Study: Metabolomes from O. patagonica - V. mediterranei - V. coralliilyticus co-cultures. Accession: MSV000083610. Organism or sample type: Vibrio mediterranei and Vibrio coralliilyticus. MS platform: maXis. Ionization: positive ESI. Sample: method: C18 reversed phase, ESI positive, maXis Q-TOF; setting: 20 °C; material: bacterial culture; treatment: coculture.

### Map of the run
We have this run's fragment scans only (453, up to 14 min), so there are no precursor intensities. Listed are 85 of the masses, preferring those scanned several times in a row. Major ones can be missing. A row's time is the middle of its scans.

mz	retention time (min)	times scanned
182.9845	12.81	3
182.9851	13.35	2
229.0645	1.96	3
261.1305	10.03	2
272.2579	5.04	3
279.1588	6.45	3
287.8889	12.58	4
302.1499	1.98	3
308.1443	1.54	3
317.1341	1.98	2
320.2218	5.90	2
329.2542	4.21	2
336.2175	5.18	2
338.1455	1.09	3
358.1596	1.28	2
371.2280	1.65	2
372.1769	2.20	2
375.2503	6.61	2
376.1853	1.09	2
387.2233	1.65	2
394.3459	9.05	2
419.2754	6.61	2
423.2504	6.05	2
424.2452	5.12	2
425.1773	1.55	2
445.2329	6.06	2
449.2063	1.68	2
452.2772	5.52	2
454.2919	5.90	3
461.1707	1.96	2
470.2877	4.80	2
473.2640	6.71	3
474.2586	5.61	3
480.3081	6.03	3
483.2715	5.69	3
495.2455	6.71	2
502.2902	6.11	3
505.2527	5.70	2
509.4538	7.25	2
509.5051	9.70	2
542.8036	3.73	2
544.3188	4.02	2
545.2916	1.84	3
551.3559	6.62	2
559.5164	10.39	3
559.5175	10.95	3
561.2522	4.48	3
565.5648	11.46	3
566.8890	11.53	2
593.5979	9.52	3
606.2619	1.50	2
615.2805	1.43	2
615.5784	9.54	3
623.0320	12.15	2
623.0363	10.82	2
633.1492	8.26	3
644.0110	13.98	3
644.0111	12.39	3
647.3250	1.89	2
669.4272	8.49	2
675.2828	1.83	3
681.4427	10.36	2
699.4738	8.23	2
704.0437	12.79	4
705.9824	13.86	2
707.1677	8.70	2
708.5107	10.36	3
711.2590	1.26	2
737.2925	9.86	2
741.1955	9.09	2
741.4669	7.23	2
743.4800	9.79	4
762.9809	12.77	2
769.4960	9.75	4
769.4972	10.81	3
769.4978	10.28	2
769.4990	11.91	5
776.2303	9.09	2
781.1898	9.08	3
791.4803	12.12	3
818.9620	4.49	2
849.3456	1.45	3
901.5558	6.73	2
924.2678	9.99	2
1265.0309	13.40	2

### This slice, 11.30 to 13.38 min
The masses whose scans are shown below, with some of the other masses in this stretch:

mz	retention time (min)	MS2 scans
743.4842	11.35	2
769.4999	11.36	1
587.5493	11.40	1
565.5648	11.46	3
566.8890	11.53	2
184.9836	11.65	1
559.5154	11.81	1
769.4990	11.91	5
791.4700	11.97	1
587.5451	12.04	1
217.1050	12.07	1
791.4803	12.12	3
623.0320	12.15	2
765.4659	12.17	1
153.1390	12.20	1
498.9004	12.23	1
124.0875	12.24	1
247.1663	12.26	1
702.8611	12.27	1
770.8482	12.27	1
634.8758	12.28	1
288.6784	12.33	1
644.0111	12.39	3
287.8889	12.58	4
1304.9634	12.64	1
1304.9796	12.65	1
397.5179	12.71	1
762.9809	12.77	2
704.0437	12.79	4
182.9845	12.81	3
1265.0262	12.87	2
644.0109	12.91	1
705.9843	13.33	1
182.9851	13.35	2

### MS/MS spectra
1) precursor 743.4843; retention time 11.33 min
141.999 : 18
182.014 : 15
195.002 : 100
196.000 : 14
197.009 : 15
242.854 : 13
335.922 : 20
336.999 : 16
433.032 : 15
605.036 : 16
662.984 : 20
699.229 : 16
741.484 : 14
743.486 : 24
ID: Best ion formula, uncertain: C38H73NaO10P+.

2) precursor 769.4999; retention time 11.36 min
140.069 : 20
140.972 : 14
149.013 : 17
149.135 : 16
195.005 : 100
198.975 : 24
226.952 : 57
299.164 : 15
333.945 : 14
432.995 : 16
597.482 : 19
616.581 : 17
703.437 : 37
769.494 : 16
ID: Best ion formula, uncertain: C40H75NaO10P+. This spectrum alone may not be enough to confirm it. Some main peaks are unassigned, so the spectrum may be mixed.

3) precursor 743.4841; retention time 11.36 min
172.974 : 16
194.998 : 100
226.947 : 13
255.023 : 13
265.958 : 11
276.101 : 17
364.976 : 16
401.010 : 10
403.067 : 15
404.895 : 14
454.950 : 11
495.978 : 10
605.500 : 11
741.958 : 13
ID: Best ion formula, uncertain: C38H73NaO10P+.

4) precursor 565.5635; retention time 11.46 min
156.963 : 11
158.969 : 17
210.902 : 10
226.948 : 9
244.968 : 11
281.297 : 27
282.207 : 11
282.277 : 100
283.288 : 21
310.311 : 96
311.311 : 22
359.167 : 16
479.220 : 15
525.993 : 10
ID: [M+H]+ of C36H72N2O2; a weak lead is N-[2-(hexadecanoylamino)ethyl]octadecanamide, CCCCCCCCCCCCCCCCCC(=O)NCCNC(=O)CCCCCCCCCCCCCCC or something close to it. A better scan would help confirm this.
Peak assignments:
  281.297 C18H37N2+
  282.277 C18H36NO+
  310.311 C20H40NO+

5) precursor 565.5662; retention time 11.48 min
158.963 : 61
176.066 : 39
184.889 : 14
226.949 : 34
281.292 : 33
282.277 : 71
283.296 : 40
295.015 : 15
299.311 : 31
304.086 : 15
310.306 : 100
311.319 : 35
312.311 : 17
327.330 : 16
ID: Best ion formula, uncertain: C36H73N2O2+. Some main peaks are unassigned, so the spectrum may be mixed.

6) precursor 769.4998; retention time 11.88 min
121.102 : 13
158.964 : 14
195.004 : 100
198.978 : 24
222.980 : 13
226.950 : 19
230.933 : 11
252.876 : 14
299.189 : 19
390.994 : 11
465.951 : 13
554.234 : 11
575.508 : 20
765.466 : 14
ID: Best ion formula, uncertain: C40H75NaO10P+.
Peak assignments:
  121.102 C9H13+
  195.004 C3H9NaO6P+
  198.978 C5H5NaO5P+
  575.508 C37H67O4+

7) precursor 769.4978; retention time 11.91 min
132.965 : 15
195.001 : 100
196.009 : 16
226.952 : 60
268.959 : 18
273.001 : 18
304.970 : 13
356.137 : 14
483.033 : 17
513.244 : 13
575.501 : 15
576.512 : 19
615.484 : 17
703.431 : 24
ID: Best ion formula, uncertain: C40H75NaO10P+.

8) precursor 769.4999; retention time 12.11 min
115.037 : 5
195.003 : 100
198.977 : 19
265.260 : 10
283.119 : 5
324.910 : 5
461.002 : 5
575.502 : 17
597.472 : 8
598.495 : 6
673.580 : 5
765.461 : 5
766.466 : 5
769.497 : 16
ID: Best ion formula, uncertain: C40H75NaO10P+.
Peak assignments:
  115.037 C3H8NaO3+
  195.003 C3H9NaO6P+
  198.977 C5H5NaO5P+
  283.119 C14H19O6+
  769.497 C40H75NaO10P+ (precursor)

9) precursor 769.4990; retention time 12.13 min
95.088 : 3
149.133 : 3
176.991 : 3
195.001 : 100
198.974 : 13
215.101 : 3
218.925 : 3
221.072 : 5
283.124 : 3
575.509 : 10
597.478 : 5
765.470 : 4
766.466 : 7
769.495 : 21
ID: C40H75NaO10P+; most likely C40H75O10P as [M+Na]+. No structure assigned. Likely class: Glycerophospholipids.

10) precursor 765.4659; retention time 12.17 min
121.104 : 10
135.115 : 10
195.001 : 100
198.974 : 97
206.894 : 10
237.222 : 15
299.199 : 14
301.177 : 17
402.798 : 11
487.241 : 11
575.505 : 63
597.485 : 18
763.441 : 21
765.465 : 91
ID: C40H71NaO10P+; most likely C40H71O10P as [M+Na]+. No structure assigned.
Peak assignments:
  237.222 C16H29O+
  487.241 C22H41NaO8P+
  765.465 C40H71NaO10P+ (precursor)

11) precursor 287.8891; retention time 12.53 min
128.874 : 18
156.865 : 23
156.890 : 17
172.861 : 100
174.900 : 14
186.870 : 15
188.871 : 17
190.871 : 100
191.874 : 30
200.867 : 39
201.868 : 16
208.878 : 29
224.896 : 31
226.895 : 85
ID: Best ion formula, uncertain: C4H5Cl2KNO5S+. A better scan would help confirm this. Some main peaks are unassigned, so the spectrum may be mixed.

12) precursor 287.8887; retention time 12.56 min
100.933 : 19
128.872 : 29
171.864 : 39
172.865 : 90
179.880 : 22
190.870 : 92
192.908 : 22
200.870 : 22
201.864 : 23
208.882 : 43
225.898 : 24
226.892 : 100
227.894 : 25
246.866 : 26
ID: Best ion formula, uncertain: C4H5Cl2KNO5S+. A better scan would help confirm this. Some main peaks are unassigned, so the spectrum may be mixed.

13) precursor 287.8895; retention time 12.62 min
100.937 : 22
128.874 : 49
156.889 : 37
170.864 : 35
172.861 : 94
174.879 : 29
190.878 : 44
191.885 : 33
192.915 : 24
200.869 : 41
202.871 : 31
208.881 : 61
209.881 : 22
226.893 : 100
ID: Best ion formula, uncertain: C4H5Cl2KNO5S+. Some main peaks are unassigned, so the spectrum may be mixed.

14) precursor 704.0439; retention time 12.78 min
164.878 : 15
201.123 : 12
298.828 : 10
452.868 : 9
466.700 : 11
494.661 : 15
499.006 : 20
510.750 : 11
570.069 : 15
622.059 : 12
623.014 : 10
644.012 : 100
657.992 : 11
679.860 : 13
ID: Tentative formulas, best first: C19H22ClF3N3O20+, score 0.99. Top candidate: [M+H]+ of C19H21ClF3N3O20. If C19H22ClF3N3O20+: peaks explained: 657.992 C18H16ClF3NO20+, 644.012 C18H18ClF3NO19+, 201.123 C9H17N2O3+.

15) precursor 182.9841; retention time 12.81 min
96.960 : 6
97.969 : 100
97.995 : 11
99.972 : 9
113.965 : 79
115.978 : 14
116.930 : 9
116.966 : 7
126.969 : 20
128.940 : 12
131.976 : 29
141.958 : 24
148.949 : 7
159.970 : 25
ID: Reads as inorganic or metal-containing ion.

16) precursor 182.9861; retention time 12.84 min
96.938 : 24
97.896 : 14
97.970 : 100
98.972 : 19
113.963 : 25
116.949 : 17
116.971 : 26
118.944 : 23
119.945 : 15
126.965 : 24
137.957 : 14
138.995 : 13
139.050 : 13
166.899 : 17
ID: Reads as inorganic or metal-containing ion. A better scan would help confirm this.

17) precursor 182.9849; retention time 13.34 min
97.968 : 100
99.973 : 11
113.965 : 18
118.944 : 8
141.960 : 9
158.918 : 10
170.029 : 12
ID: Reads as inorganic or metal-containing ion.

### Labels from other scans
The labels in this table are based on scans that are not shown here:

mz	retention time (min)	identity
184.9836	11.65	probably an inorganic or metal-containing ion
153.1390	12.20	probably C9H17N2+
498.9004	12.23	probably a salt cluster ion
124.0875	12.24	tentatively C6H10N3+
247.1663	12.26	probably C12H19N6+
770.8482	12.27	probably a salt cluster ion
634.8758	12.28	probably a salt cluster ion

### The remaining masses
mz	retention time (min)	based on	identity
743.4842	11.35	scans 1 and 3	tentatively C38H73NaO10P+
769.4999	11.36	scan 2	tentatively C40H75NaO10P+ (the spectrum may be mixed)
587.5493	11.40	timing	probably [M+Na]+ of the molecule that gives 565.5648 (tentatively N-[2-(hexadecanoylamino)ethyl]octadecanamide or an isomer), usually a lab contaminant
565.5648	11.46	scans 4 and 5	tentatively N-[2-(hexadecanoylamino)ethyl]octadecanamide or an isomer, C36H72N2O2 [M+H]+, usually a lab contaminant
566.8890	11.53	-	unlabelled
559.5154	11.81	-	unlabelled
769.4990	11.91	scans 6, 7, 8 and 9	probably C40H75O10P [M+Na]+
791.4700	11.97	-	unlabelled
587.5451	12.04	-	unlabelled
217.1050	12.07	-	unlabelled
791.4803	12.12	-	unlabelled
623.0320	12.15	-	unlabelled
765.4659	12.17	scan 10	probably C40H71O10P [M+Na]+
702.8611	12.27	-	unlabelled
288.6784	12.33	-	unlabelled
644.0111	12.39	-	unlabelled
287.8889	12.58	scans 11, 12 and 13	tentatively C4H5Cl2KNO5S+ (the spectrum may be mixed)
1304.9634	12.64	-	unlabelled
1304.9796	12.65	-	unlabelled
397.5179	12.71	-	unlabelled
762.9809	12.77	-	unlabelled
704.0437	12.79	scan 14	unlabelled
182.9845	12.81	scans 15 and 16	probably an inorganic or metal-containing ion
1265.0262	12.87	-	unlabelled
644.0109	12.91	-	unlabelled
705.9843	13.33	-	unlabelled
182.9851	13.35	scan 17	probably an inorganic or metal-containing ion

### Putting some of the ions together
- At 11.46 min, 2 masses probably come from one molecule, tentatively N-[2-(hexadecanoylamino)ethyl]octadecanamide or an isomer (C36H72N2O2), usually a lab contaminant: 565.5648 [M+H]+ and 587.5493 [M+Na]+.